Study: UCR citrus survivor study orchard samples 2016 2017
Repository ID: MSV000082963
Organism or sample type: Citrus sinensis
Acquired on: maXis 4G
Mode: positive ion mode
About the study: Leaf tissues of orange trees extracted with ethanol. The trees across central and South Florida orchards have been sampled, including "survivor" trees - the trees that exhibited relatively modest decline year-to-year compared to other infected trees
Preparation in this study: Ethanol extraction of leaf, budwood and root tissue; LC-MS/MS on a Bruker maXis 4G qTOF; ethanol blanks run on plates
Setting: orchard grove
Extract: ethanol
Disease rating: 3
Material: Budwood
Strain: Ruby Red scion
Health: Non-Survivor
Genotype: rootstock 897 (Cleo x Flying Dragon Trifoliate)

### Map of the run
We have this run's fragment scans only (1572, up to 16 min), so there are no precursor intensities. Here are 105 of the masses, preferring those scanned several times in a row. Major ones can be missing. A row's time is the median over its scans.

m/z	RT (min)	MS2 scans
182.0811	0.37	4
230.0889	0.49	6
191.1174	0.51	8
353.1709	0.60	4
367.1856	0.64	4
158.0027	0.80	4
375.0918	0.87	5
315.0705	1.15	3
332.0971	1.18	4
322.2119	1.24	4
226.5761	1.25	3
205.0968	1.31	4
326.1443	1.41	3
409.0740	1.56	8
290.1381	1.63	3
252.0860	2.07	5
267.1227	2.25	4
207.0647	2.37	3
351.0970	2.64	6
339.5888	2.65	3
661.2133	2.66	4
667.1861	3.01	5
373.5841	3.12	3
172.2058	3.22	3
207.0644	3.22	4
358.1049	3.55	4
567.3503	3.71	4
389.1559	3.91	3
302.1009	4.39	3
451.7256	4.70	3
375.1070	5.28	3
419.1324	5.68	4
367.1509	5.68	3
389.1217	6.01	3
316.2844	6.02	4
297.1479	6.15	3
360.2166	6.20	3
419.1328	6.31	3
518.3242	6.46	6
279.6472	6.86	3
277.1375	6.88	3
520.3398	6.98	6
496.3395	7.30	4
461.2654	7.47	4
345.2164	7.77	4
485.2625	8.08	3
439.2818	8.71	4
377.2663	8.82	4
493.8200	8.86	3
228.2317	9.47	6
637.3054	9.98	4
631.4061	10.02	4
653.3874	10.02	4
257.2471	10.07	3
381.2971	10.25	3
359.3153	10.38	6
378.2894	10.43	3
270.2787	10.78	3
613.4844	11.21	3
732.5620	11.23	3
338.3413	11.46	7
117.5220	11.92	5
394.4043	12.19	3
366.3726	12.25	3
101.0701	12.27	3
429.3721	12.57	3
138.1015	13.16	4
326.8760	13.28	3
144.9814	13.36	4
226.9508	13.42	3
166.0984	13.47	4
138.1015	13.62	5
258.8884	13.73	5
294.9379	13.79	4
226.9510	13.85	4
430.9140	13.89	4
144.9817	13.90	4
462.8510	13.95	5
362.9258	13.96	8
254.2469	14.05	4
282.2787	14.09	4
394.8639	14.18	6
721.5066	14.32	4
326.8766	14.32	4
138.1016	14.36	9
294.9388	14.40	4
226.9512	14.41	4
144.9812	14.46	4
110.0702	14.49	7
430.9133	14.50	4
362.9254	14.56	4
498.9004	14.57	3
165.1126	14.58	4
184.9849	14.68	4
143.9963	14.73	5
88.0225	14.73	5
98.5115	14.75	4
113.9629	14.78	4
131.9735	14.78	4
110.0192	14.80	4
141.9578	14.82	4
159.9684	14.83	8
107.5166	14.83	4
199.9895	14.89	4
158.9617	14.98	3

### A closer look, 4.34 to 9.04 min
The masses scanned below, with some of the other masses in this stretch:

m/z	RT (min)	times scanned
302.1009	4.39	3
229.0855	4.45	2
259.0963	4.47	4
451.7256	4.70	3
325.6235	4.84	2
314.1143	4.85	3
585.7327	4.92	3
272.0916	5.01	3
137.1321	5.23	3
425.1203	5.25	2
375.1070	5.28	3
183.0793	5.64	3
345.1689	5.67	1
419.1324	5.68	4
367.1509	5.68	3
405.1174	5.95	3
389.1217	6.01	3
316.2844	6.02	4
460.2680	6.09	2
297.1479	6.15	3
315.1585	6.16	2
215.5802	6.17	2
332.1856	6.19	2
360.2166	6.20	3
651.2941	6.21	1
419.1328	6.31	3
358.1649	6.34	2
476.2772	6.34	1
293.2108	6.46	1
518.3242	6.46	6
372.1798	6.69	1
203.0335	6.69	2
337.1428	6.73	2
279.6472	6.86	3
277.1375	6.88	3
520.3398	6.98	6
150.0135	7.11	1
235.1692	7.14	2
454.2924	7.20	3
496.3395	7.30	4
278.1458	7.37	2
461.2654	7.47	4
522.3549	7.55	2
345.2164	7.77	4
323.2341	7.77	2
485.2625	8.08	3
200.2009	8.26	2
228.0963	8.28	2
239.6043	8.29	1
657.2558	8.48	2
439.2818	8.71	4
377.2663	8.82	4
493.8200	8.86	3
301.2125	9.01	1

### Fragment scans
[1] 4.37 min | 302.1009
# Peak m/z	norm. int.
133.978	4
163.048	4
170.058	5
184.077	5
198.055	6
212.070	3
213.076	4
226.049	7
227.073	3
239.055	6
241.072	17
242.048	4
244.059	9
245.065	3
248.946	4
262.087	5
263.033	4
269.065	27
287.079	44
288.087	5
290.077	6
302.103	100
C16H16NO5+; most likely C16H15NO5 as [M+H]+. No structure assigned. Class: Quinolines and derivatives.
Assigned peaks: 170.058 C11H8NO+ | 184.077 C12H10NO+ | 198.055 C12H8NO2+ | 212.070 C13H10NO2+ | 213.076 C10H13O5+ | 226.049 C13H8NO3+ | 244.059 C13H10NO4+ | 288.087 C15H14NO5+ | 302.103 C16H16NO5+ precursor
Chance of each structure for C16H15NO5 [M+H]+: Citpressine I, COc1cc(O)c2c(=O)c3ccc(O)c(OC)c3n(C)c2c1: 0.15 | grandisine I, COc1cc(O)c2c(=O)c3ccc(OC)c(O)c3n(C)c2c1: 0.05 | something else: 0.80

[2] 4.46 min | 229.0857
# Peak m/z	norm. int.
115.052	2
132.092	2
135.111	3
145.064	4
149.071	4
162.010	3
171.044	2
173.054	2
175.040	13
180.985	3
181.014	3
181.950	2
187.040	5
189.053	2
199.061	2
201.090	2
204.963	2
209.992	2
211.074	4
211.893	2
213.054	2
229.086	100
Ion formula C14H13O3+; adduct and structure open.
Assigned peaks: 115.052 C9H7+ | 145.064 C10H9O+ | 171.044 C11H7O2+ | 175.040 C10H7O3+ | 187.040 C11H7O3+ | 189.053 C11H9O3+ | 201.090 C13H13O2+ | 211.074 C14H11O2+ | 213.054 C13H9O3+ | 229.086 C14H13O3+ precursor
Chance of each structure for C14H12O3 [M+H]+: Seselin, CC1(C)C=Cc2c(ccc3ccc(=O)oc23)O1: 0.10 | 2,2-dimethylpyrano[2,3-b]chromen-5-one, CC1(C)C=Cc2c(oc3ccccc3c2=O)O1: 0.05 | 2-prop-1-en-2-yl-2,3-dihydrofuro[2,3-g]chromen-6-one, C=C(C)C1Cc2cc3oc(=O)ccc3cc2O1: 0.04 | something else: 0.81

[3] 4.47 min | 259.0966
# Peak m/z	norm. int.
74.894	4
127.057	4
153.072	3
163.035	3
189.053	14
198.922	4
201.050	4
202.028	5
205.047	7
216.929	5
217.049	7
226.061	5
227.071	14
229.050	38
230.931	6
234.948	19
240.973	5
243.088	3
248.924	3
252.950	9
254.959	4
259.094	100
Ion formula C15H15O4+; adduct and structure open. Class: Coumarins and derivatives.
Assigned peaks: 189.053 C11H9O3+ | 205.047 C11H9O4+ | 217.049 C12H9O4+ | 227.071 C14H11O3+ | 229.050 C13H9O4+ | 259.094 C15H15O4+ precursor
Chance of each structure for C15H14O4 [M+H]+: 5-Methoxyseselin, COc1cc2c(c3oc(=O)ccc13)C=CC(C)(C)O2: 0.10 | 4-methoxy-8,8-dimethylpyrano[2,3-f]chromen-2-one, COc1cc(=O)oc2c3c(ccc12)OC(C)(C)C=C3: 0.10 | Alloxanthoxyletin, COc1cc2oc(=O)ccc2c2c1C=CC(C)(C)O2: 0.08 | Xanthoxyletin, COc1c2c(cc3oc(=O)ccc13)OC(C)(C)C=C2: 0.07 | 9-methoxy-3,5,6-trimethylfuro[3,2-g]chromen-7-one, COc1c2occ(C)c2cc2c(C)c(C)c(=O)oc12: 0.04 | something else: 0.61

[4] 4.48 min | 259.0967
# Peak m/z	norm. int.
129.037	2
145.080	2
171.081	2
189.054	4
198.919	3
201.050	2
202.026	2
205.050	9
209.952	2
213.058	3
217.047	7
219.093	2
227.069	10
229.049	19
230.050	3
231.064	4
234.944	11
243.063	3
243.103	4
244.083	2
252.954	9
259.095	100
Ion formula C15H15O4+; adduct and structure open. Class: Coumarins and derivatives.
Assigned peaks: 171.081 C12H11O+ | 189.054 C11H9O3+ | 205.050 C11H9O4+ | 217.047 C12H9O4+ | 227.069 C14H11O3+ | 229.049 C13H9O4+ | 231.064 C13H11O4+ | 243.063 C14H11O4+ | 259.095 C15H15O4+ precursor
Chance of each structure for C15H14O4 [M+H]+: 5-Methoxyseselin, COc1cc2c(c3oc(=O)ccc13)C=CC(C)(C)O2: 0.10 | Xanthoxyletin, COc1c2c(cc3oc(=O)ccc13)OC(C)(C)C=C2: 0.07 | Alloxanthoxyletin, COc1cc2oc(=O)ccc2c2c1C=CC(C)(C)O2: 0.07 | something else: 0.76

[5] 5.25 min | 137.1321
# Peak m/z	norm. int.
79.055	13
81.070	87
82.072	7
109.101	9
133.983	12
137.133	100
Ion formula C10H17+; adduct and structure open.
Assigned peaks: 81.070 C6H9+ | 109.101 C8H13+ | 137.133 C10H17+ precursor

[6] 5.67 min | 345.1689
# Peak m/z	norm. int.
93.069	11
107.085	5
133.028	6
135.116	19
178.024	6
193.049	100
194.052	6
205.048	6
Ion formula C20H25O5+; adduct and structure open. Class: Coumarins and derivatives.
Assigned peaks: 93.069 C7H9+ | 107.085 C8H11+ | 133.028 C8H5O2+ | 135.116 C10H15+ | 193.049 C10H9O4+ | 205.048 C11H9O4+
Chance of each structure for C20H24O5 [M+H]+: COc1cc2ccc(=O)oc2cc1OCC=C(C)CCC=C(C)CO: 0.10 | C=C(C)C(O)CCC(C)=CCOc1cc2oc(=O)ccc2cc1OC: 0.07 | something else: 0.83

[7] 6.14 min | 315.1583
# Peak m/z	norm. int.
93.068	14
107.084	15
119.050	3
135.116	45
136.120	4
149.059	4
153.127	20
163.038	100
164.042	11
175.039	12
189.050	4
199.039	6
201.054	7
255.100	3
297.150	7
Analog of 7-[(6-hydroxy-2,5,5,8a-tetramethyl-1,4,4a,6,7,8-hexahydronaphthalen-1-yl)methoxy]chromen-2-one (CC1=CCC2C(C)(C)C(O)CCC2(C)C1COc1ccc2ccc(=O)oc2c1); mass difference -68.0626, -C5H8. 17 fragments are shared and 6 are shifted. That gives C19H22O4 ([M+H]+). The scaffold is a hypothesis.
Assigned peaks: 93.068 C7H9+ | 107.084 C8H11+ | 119.050 C8H7O+ | 135.116 C10H15+ | 163.038 C9H7O3+ | 175.039 C10H7O3+ | 199.039 C12H7O3+ | 201.054 C12H9O3+ | 255.100 C16H15O3+

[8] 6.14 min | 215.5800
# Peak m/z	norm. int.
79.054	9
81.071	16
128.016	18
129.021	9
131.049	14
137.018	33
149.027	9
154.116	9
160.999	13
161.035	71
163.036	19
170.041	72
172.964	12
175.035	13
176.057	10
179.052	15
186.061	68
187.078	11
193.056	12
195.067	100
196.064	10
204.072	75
Not annotated.

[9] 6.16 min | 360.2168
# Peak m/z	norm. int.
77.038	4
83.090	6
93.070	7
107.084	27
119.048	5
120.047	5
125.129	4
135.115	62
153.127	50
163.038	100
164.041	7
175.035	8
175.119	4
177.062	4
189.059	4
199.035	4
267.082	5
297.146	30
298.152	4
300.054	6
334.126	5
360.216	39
C21H30NO4+; most likely C21H26O4 as [M+NH4]+. No structure assigned.
Assigned peaks: 77.038 C6H5+ | 93.070 C7H9+ | 107.084 C8H11+ | 119.048 C8H7O+ | 135.115 C10H15+ | 153.127 C10H17O+ | 163.038 C9H7O3+ | 297.146 C19H21O3+ | 360.216 C21H30NO4+ precursor
Chance of each structure for C21H26O4 [M+NH4]+: CCOC(C)(C)C=CCC(C)=CCOc1ccc2ccc(=O)oc2c1 (in silico): 0.14 | something else: 0.86

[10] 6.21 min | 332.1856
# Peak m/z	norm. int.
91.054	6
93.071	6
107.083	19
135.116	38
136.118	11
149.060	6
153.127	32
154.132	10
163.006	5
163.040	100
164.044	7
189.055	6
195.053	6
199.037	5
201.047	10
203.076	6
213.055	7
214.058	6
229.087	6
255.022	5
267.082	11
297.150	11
Elutes with scan 7, and together they fit one molecule, C19H22O4, as [M+H]+ there and [M+NH4]+ here. So this ion is probably C19H26NO4+.
Assigned peaks: 91.054 C7H7+ | 93.071 C7H9+ | 135.116 C10H15+ | 149.060 C9H9O2+ | 153.127 C10H17O+ | 163.040 C9H7O3+ | 189.055 C11H9O3+ | 229.087 C14H13O3+ | 297.150 C19H21O3+
Chance of each structure for C19H22O4 [M+NH4]+: CC(=CCOc1ccc2ccc(=O)oc2c1)CCC1OC1(C)C: 0.09 | C=C(C)C(O)CCC(C)=CCOc1ccc2ccc(=O)oc2c1: 0.03 | something else: 0.88

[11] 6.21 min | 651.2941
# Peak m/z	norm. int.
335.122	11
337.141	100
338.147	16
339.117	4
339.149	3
Appears at about the same time as scan 7, and the two masses fit one molecule, C19H22O4, as [M+H]+ there and [2M+Na]+ here. The ion is then C38H44NaO8+.
Assigned peaks: 335.122 C19H20NaO4+

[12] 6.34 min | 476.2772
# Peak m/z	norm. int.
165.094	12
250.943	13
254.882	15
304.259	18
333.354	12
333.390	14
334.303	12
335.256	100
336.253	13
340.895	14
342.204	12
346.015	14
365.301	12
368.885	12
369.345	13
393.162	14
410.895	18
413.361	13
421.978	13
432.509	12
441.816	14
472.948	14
[M+H]+ of LPE 18:3, C23H42NO7P (rule-based lipid annotation).
Assigned peaks: 335.256 C21H35O3+ | 336.253 C20H34NO3+

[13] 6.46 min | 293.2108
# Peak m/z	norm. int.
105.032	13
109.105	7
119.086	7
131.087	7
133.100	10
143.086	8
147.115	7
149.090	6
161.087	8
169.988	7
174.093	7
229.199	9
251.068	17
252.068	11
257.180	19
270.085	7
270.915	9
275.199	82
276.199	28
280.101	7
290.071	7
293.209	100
Ion formula C18H29O3+; adduct and structure open.
Assigned peaks: 105.032 C7H5O+ | 119.086 C9H11+ | 133.100 C10H13+ | 143.086 C11H11+ | 147.115 C11H15+ | 275.199 C18H27O2+ | 293.209 C18H29O3+ precursor

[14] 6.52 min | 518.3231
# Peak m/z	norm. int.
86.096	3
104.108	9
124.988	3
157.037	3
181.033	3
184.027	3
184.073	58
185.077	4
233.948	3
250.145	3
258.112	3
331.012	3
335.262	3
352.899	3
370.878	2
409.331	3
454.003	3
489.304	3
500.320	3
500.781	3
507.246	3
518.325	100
[M+H]+ of LPC 18:3, C26H48NO7P (rule-based lipid annotation). The chain is known only by its carbons and double bonds.
Assigned peaks: 86.096 C5H12N+ | 104.108 C5H14NO+ | 258.112 C15H16NO3+ | 409.331 C25H45O4+ | 518.325 C26H49NO7P+ precursor

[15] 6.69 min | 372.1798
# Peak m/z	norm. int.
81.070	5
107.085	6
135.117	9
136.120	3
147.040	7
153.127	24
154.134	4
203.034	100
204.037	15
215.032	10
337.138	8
C21H26NO5+; most likely C21H22O5 as [M+NH4]+. No structure assigned. Class: Coumarins and derivatives.
Assigned peaks: 81.070 C6H9+ | 107.085 C8H11+ | 135.117 C10H15+ | 153.127 C10H17O+ | 203.034 C11H7O4+ | 215.032 C12H7O4+
Chance of each structure for C21H22O5 [M+NH4]+: Epoxybergamottin, CC(=CCOc1c2ccoc2cc2oc(=O)ccc12)CCC1OC1(C)C: 0.17 | something else: 0.83

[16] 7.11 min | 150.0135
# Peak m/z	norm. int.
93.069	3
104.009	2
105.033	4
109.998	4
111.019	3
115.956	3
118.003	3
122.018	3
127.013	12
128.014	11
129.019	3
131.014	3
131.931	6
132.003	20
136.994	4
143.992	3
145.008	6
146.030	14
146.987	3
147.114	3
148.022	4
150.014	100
Neutral losses: H2O to 132.003, CO to 122.018, CH2O2 to 104.009.

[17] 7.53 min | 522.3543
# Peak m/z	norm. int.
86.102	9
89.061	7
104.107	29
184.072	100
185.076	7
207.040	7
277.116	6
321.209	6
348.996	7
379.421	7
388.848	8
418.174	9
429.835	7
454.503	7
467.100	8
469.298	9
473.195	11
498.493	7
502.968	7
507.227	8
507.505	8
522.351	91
Lipid: LPC 18:1 (C26H52NO7P, [M+H]+).
Assigned peaks: 104.107 C5H14NO+ | 184.072 C5H15NO4P+ | 207.040 C7H12O5P+ | 522.351 C26H53NO7P+ precursor

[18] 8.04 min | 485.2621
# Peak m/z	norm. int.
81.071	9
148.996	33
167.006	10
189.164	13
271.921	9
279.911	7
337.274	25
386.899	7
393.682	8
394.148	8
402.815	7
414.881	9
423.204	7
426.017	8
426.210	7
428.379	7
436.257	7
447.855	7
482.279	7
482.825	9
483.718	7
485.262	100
Best ion formula, uncertain: C23H43NaO7P+. This scan alone may not settle the call.

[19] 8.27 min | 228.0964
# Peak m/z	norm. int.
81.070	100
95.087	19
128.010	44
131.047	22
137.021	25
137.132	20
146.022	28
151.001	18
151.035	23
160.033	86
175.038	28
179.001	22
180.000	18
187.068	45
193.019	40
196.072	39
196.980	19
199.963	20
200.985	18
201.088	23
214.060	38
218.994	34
Neutral losses: C5H8 to 160.033.

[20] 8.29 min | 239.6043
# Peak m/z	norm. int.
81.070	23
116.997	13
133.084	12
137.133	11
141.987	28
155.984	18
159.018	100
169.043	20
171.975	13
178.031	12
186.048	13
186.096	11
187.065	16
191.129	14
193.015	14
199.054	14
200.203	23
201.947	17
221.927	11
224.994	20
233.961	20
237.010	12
Unknown.

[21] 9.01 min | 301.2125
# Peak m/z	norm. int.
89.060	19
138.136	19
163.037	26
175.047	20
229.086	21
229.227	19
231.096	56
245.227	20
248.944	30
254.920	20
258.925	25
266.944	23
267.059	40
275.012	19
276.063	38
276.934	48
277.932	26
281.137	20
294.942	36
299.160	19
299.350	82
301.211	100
Ion formula C18H30NaO2+; adduct and structure open. This ion alone may not settle the call. Some main peaks are unassigned, so the spectrum may be mixed.

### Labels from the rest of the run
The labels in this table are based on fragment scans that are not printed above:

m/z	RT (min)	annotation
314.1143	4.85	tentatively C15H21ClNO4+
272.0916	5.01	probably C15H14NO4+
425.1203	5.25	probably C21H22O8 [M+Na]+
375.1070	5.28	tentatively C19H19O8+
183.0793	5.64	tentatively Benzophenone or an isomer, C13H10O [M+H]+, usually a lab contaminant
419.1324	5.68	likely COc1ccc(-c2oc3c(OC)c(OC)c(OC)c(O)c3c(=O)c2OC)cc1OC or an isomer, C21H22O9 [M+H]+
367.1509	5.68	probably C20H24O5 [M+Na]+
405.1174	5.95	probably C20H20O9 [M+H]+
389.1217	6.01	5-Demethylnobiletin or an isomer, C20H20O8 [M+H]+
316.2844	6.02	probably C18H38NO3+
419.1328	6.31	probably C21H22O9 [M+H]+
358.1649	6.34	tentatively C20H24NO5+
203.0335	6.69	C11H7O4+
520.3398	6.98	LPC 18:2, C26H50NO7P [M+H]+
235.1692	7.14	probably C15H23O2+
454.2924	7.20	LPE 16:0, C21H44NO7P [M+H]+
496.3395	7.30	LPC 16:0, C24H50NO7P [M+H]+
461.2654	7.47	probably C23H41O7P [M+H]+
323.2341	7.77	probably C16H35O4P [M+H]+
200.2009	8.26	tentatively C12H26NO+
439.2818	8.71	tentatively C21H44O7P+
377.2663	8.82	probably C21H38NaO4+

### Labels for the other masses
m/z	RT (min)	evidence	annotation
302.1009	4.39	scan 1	probably C16H15NO5 [M+H]+
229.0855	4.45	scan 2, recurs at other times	C14H13O3+ (perhaps background, or a peak's tail)
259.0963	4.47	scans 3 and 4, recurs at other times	C15H15O4+ (perhaps background, or a peak's tail)
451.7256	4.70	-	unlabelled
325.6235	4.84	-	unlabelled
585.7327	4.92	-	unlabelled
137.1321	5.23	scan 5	C10H17+
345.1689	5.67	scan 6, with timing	probably [M+H]+ of the molecule that gives 367.1509 (C20H24O5)
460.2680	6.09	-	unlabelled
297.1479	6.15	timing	probably [M+H-H2O]+ of the molecule that gives 315.1585 (C19H22O4)
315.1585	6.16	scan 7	probably C19H22O4 [M+H]+
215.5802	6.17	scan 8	unlabelled
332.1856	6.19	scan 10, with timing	probably [M+NH4]+ of the molecule that gives 315.1585 (C19H22O4)
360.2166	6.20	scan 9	probably C21H26O4 [M+NH4]+
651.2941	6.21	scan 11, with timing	probably [2M+Na]+ of the molecule that gives 315.1585 (C19H22O4)
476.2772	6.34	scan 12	LPE 18:3, C23H42NO7P [M+H]+
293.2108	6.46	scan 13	C18H29O3+
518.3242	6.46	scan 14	LPC 18:3, C26H48NO7P [M+H]+
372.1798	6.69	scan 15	probably C21H22O5 [M+NH4]+
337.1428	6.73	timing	probably [M+H-H2O]+ of the molecule that gives 372.1798 (C21H22O5)
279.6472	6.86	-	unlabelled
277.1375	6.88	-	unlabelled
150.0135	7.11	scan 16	unlabelled
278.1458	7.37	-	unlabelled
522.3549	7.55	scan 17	LPC 18:1, C26H52NO7P [M+H]+
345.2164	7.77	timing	probably [M+Na]+ of the molecule that gives 323.2341 (C16H35O4P)
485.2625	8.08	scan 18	tentatively C23H43NaO7P+
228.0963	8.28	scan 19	unlabelled
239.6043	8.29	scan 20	unlabelled
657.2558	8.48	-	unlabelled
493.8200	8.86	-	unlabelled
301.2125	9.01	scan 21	probably C18H30NaO2+ (the spectrum may be mixed)

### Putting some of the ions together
- At 5.68 min, 2 masses probably come from one molecule, C20H24O5: 367.1509 [M+Na]+ and 345.1689 [M+H]+.
- At 6.16 min, 4 masses probably come from one molecule, C19H22O4: 315.1585 [M+H]+, 332.1856 [M+NH4]+, 297.1479 [M+H-H2O]+ and 651.2941 [2M+Na]+.
- At 6.69 min, 2 masses probably come from one molecule, C21H22O5: 372.1798 [M+NH4]+ and 337.1428 [M+H-H2O]+.
- At 7.77 min, 2 masses probably come from one molecule, C16H35O4P: 323.2341 [M+H]+ and 345.2164 [M+Na]+.